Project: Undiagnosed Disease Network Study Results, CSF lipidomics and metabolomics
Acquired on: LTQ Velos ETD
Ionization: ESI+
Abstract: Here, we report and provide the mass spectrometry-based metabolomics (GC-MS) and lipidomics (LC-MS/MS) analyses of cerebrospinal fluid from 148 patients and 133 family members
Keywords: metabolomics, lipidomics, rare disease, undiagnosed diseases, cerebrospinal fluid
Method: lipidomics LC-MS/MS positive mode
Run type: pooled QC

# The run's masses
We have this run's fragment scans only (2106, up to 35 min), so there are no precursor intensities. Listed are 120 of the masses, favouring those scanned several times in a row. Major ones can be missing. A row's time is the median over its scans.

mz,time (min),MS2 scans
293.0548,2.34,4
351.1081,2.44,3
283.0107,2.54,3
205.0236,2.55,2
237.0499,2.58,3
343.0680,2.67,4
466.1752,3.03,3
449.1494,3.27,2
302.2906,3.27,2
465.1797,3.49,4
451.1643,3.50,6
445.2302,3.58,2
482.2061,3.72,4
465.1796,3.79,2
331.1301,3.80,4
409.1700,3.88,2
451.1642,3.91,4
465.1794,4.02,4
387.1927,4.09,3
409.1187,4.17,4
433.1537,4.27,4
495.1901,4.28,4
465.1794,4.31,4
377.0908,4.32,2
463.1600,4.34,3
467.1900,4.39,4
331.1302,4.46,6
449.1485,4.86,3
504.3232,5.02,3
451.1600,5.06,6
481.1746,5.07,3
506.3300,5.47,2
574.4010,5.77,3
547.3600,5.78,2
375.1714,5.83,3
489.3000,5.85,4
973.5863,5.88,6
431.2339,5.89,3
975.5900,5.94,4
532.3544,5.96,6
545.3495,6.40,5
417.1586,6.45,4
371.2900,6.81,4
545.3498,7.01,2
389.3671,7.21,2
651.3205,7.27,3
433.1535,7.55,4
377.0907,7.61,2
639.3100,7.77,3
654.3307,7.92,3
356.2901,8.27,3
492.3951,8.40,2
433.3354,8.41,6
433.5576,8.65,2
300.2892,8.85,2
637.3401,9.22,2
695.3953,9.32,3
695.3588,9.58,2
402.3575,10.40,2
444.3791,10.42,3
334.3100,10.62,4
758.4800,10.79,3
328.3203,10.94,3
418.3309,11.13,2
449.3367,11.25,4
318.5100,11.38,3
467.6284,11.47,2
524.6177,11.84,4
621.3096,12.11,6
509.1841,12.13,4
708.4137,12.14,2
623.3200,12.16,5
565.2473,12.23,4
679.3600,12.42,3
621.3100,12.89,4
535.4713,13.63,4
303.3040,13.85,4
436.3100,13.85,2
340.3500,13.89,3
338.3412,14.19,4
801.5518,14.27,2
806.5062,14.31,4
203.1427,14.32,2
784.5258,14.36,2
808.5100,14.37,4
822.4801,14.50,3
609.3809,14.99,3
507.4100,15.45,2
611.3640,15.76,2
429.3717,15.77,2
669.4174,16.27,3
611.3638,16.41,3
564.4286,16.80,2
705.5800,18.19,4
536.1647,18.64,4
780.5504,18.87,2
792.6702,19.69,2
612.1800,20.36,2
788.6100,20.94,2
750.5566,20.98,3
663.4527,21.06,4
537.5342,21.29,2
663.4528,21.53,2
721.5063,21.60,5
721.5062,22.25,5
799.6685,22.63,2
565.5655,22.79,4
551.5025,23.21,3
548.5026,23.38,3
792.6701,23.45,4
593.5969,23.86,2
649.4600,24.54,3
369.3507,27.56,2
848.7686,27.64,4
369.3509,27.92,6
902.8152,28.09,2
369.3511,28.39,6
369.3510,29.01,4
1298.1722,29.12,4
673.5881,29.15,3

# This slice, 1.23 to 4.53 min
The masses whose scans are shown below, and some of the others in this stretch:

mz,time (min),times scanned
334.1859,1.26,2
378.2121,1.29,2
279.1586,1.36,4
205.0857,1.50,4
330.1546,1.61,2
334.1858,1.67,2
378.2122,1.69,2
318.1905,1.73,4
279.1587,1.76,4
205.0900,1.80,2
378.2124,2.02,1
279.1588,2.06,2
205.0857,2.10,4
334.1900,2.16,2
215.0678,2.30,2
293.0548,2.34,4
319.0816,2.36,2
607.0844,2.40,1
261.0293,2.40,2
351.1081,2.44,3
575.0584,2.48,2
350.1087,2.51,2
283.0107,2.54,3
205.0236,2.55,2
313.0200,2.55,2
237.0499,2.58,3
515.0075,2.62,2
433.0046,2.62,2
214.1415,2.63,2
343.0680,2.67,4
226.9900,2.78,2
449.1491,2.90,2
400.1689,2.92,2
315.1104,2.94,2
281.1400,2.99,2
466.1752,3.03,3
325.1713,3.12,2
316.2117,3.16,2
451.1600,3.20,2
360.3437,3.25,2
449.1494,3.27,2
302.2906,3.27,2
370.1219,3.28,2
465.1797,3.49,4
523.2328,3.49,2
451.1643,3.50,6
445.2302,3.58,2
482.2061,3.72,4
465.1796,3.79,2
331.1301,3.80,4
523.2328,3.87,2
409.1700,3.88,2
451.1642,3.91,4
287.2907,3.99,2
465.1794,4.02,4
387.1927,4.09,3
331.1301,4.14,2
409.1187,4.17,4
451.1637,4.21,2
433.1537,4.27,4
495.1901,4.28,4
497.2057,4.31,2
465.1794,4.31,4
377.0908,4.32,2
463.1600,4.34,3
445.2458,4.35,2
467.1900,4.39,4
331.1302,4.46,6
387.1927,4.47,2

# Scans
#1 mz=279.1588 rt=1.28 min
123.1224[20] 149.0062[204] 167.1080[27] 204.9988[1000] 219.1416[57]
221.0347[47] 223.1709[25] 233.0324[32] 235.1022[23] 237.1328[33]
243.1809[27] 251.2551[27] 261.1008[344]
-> The ion is C16H23O4+. This scan alone may not settle the call. Much of the strong signal is not assigned to this ion.

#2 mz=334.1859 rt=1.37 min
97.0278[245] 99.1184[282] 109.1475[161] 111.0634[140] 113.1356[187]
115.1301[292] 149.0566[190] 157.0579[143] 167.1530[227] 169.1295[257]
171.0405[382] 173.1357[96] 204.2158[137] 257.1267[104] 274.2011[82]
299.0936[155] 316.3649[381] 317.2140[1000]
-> Tentative composition C15H28NO7+. This scan alone may not settle the call. Much of the strong signal is not assigned to this ion.

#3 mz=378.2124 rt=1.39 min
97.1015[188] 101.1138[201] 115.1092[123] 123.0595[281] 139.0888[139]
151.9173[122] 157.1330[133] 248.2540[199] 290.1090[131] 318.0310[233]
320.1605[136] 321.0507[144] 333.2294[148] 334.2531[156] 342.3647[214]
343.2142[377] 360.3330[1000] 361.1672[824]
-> Tentative composition C17H32NO8+. This scan alone may not settle the call. Much of the strong signal is not assigned to this ion.

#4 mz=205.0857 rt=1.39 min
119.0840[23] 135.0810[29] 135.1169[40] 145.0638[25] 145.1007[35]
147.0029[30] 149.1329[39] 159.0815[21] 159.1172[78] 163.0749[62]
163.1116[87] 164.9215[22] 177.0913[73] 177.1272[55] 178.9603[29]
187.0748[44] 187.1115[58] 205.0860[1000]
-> Tentative composition C12H13O3+. This scan alone may not settle the call.

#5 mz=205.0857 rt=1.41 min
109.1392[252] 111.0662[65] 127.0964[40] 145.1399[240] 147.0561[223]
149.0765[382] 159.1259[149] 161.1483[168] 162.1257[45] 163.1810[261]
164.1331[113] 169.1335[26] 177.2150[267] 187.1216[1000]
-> Tentative composition C12H13O3+. This scan alone may not settle the call. Much of the strong signal is not assigned to this ion.

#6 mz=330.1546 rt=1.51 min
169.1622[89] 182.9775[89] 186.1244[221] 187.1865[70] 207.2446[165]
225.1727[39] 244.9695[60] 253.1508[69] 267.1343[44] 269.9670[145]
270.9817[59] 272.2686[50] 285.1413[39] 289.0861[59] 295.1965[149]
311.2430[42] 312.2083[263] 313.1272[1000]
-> Losses from the precursor: NH3 to 313.1272. Ranked ion formulas (unconfirmed): C15H24NO7+ 0.27. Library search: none.

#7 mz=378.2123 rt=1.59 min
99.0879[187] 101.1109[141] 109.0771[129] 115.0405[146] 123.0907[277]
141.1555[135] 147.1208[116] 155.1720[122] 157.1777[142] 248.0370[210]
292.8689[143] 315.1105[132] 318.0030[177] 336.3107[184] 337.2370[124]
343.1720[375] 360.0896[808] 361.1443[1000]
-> Tentative composition C17H32NO8+. This scan alone may not settle the call. Much of the strong signal is not assigned to this ion.

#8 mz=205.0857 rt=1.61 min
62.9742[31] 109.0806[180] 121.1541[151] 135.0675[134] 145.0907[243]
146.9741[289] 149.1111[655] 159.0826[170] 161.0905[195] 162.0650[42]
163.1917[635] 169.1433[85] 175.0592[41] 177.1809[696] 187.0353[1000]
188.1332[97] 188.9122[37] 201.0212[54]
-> Tentative composition C12H13O3+. This scan alone may not settle the call. Much of the strong signal is not assigned to this ion.

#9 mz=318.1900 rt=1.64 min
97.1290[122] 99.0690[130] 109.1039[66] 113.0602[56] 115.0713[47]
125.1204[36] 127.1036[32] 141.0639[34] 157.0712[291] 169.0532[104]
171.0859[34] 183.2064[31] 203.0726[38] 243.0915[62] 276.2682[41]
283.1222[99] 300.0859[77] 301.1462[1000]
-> The ion is C15H28NO6+. This scan alone may not settle the call. Much of the strong signal is not assigned to this ion.

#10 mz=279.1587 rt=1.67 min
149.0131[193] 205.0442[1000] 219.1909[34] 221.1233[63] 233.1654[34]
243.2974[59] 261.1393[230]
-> The ion is C16H23O4+. This scan alone may not settle the call. Much of the strong signal is not assigned to this ion.

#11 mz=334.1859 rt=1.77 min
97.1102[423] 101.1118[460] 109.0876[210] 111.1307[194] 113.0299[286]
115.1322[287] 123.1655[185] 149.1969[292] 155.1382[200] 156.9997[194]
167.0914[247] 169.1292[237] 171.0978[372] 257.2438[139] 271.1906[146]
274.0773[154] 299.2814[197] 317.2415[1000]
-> By mass alone: 167.0914 C6H15O5+. No formula scored well. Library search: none.

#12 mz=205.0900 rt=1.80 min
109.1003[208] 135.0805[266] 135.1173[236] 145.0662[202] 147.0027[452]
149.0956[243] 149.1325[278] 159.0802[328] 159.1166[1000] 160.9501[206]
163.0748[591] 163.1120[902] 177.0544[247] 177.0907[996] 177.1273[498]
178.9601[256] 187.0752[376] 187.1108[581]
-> By mass alone: 159.1166 C12H15+. No formula scored well. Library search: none.

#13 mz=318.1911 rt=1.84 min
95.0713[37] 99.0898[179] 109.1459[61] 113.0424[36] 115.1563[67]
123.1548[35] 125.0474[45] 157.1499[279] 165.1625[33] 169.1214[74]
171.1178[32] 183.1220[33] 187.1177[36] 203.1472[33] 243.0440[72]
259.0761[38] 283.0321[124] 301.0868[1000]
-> The ion is C15H28NO6+. This scan alone may not settle the call. Much of the strong signal is not assigned to this ion.

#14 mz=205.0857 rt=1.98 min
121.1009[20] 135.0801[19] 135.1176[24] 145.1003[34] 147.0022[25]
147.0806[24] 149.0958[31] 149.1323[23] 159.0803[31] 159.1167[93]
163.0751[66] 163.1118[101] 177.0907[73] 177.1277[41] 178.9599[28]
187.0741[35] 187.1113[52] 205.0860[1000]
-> Tentative composition C12H13O3+.

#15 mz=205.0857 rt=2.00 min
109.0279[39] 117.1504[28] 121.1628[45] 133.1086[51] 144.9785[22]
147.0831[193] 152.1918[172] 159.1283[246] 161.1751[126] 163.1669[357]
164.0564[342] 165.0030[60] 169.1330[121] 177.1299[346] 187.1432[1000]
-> Tentative composition C12H13O3+. This scan alone may not settle the call. Much of the strong signal is not assigned to this ion.

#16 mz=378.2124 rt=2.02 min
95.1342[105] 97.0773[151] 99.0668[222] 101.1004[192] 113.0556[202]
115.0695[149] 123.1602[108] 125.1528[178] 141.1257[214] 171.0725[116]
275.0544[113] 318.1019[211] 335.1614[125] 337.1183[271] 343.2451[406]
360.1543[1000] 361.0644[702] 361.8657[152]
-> Tentative composition C17H32NO8+. This scan alone may not settle the call. Much of the strong signal is not assigned to this ion.

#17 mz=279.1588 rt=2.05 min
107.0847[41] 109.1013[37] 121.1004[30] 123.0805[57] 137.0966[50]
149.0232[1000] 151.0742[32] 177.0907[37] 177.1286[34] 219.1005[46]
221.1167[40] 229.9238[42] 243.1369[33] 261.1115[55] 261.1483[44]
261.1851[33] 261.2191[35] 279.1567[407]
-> Likely formula C16H22O4 ([M+H]+, ion C16H23O4+). Class: Benzene and substituted derivatives.
Peak formulas, by exact mass:
m/z 107.0847 C8H11+
m/z 123.0805 C8H11O+
m/z 137.0966 C9H13O+
m/z 149.0232 C8H5O3+
m/z 219.1005 C13H15O3+
m/z 221.1167 C13H17O3+
m/z 261.1483 C16H21O3+
m/z 279.1567 C16H23O4+ precursor
Candidates for C16H22O4 [M+H]+, with the chance of each:
Dibutyl phthalate, CCCCOC(=O)c1ccccc1C(=O)OCCCC 13%
Diisobutyl phthalate, CC(C)COC(=O)c1ccccc1C(=O)OCC(C)C 4%
Octyl hydrogen phthalate, CCCCCCCCOC(=O)c1ccccc1C(=O)O 4%
none of these 79%

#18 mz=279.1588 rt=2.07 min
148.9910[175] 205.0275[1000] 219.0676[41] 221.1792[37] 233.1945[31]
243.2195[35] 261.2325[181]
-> Tentative composition C16H23O4+. This scan alone may not settle the call. Much of the strong signal is not assigned to this ion.

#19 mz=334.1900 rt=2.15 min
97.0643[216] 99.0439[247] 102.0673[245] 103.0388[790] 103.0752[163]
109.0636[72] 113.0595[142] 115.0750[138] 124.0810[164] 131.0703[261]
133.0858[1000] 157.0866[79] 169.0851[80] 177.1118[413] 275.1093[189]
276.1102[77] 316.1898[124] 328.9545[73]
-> By mass alone: 133.0858 C6H13O3+, 131.0703 C6H11O3+, 113.0595 C6H9O2+, 103.0752 C5H11O2+, 103.0388 C4H7O3+, 99.0439 C5H7O2+. No formula scored well. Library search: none.

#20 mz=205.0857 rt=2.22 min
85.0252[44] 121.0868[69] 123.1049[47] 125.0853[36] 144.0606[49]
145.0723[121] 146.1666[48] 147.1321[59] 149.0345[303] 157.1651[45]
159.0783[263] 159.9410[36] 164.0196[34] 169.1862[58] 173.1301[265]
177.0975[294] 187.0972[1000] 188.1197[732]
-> Tentative composition C12H13O3+. This scan alone may not settle the call. Much of the strong signal is not assigned to this ion.

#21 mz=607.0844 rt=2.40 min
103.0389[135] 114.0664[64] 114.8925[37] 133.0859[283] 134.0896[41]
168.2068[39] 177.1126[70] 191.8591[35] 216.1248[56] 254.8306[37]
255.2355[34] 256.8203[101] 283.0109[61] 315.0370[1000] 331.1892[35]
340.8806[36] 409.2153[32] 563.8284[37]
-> By mass alone: 133.0859 C6H13O3+, 114.0664 C4H8N3O+, 103.0389 C4H7O3+. No formula scored well. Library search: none.

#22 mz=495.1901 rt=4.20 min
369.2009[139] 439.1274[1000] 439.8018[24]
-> Losses from the precursor: C4H8 to 439.1274. Ranked ion formulas (unconfirmed): C22H31N4O7S+ 0.13. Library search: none.

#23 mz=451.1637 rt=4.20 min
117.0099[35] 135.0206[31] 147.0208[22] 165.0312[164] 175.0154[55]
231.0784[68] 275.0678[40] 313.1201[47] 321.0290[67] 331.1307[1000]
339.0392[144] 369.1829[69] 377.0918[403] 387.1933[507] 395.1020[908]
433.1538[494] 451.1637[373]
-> Losses from the precursor: H2O to 433.1538, C4H8 to 395.1020. Ranked ion formulas (unconfirmed): C19H33O8P2+ 0.60. If right, neutral C19H32O8P2, [M+H]+. Assuming C19H33O8P2+: fragment formulas: 433.1538 C19H31O7P2+, 395.1020 C15H25O8P2+, 377.0918 C15H23O7P2+, 369.1829 C19H30O5P+, 339.0392 C11H17O8P2+, 321.0290 C11H15O7P2+, 313.1201 C15H22O5P+, 231.0784 C10H16O4P+, 175.0154 C6H8O4P+, 165.0312 C5H10O4P+. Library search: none.

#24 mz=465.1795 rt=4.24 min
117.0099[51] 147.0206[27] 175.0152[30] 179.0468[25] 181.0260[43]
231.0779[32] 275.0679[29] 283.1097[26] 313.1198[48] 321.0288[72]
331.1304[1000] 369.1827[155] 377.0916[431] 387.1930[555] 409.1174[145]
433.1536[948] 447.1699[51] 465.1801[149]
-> Losses from the precursor: CH4O to 433.1536, C4H8 to 409.1174. Ranked ion formulas (unconfirmed): C20H35O8P2+ 0.65. If right, neutral C20H34O8P2, [M+H]+. Assuming C20H35O8P2+: fragments: 447.1699 C20H33O7P2+, 433.1536 C19H31O7P2+, 409.1174 C16H27O8P2+, 377.0916 C15H23O7P2+, 369.1827 C19H30O5P+, 321.0288 C11H15O7P2+, 313.1198 C15H22O5P+, 181.0260 C5H10O5P+. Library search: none.

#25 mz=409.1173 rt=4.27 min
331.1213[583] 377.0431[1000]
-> Likely metal adduct ion. This scan alone may not settle the call.

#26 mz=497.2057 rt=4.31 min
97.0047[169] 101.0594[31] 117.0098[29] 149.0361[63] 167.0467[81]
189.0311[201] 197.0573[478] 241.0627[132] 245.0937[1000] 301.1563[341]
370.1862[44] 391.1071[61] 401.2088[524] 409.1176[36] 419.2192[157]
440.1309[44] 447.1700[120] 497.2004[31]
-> Tentative composition C21H39O9P2+.
Peak formulas, by exact mass:
m/z 97.0047 CH6O3P+
m/z 149.0361 C5H10O3P+
m/z 167.0467 C5H12O4P+
m/z 189.0311 C7H10O4P+
m/z 197.0573 C6H14O5P+
m/z 241.0627 C11H14O4P+
m/z 245.0937 C11H18O4P+
m/z 301.1563 C15H26O4P+
m/z 401.2088 C20H34O6P+
m/z 447.1700 C20H33O7P2+
m/z 497.2004 C21H39O9P2+ precursor

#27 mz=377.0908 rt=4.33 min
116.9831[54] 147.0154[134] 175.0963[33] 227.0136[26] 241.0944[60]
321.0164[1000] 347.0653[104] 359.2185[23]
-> Likely calcium adduct ion: CaC17H21O7+. This scan alone may not settle the call.

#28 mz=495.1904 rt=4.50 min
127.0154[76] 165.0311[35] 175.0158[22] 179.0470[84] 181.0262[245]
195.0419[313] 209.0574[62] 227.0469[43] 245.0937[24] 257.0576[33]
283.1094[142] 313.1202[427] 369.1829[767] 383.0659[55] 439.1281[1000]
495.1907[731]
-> Losses from the precursor: C4H8 to 439.1281. Ranked ion formulas (unconfirmed): C21H37O9P2+ 0.78. If right, neutral C21H36O9P2, [M+H]+. Assuming C21H37O9P2+: fragment formulas: 439.1281 C17H29O9P2+, 383.0659 C13H21O9P2+, 369.1829 C19H30O5P+, 313.1202 C15H22O5P+, 283.1094 C14H20O4P+, 227.0469 C10H12O4P+, 209.0574 C7H14O5P+, 195.0419 C6H12O5P+, 181.0262 C5H10O5P+, 179.0470 C6H12O4P+, 127.0154 C2H8O4P+. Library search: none.

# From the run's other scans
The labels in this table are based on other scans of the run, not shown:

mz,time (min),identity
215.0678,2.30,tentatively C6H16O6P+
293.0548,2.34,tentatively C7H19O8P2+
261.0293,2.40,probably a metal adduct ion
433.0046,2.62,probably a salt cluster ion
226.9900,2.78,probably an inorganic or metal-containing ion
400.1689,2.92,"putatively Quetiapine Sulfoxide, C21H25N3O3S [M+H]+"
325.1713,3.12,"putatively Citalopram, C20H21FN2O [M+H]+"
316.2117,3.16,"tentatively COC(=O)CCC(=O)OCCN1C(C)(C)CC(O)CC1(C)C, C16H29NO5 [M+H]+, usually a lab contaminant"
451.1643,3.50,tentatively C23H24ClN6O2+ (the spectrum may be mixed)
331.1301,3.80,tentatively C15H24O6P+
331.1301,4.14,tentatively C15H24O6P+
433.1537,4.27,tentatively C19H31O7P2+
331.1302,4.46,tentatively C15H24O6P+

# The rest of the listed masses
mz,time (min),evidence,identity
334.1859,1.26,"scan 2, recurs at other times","tentatively C15H28NO7+ (the spectrum may be mixed) (perhaps background, or a peak's tail)"
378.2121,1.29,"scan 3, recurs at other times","tentatively C17H32NO8+ (the spectrum may be mixed) (perhaps background, or a peak's tail)"
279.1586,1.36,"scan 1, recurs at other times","probably C16H23O4+ (the spectrum may be mixed) (perhaps background, or a peak's tail)"
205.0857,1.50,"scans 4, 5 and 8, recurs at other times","tentatively C12H13O3+ (perhaps background, or a peak's tail)"
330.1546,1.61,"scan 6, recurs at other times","not assigned (perhaps background, or a peak's tail)"
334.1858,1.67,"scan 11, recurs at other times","not assigned (perhaps background, or a peak's tail)"
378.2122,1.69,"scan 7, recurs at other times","tentatively C17H32NO8+ (the spectrum may be mixed) (perhaps background, or a peak's tail)"
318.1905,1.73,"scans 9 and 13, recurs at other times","probably C15H28NO6+ (the spectrum may be mixed) (perhaps background, or a peak's tail)"
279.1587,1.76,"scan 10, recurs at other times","probably C16H23O4+ (the spectrum may be mixed) (perhaps background, or a peak's tail)"
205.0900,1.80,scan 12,not assigned
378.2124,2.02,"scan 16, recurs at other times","tentatively C17H32NO8+ (the spectrum may be mixed) (perhaps background, or a peak's tail)"
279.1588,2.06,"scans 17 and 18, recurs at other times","probably C16H22O4 [M+H]+ (perhaps background, or a peak's tail)"
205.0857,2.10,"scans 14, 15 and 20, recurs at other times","tentatively C12H13O3+ (perhaps background, or a peak's tail)"
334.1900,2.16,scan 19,not assigned
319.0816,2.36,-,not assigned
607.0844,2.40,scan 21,not assigned
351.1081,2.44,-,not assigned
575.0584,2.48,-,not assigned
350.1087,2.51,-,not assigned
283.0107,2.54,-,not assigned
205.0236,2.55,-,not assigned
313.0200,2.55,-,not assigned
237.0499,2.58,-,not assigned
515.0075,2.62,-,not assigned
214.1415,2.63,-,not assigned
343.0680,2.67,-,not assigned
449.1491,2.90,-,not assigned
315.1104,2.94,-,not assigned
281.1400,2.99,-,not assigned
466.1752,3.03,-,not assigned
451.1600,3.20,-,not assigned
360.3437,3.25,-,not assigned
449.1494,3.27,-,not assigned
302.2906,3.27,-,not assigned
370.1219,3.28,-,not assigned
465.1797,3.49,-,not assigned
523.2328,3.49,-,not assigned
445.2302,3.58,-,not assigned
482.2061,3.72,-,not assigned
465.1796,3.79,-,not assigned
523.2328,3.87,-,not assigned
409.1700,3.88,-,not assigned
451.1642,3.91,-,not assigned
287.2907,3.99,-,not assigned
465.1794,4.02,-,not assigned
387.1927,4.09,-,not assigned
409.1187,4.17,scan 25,probably a metal adduct ion
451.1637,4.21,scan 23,not assigned
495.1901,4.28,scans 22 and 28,not assigned
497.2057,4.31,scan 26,tentatively C21H39O9P2+
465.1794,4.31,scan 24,not assigned
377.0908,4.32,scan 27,probably a calcium adduct ion
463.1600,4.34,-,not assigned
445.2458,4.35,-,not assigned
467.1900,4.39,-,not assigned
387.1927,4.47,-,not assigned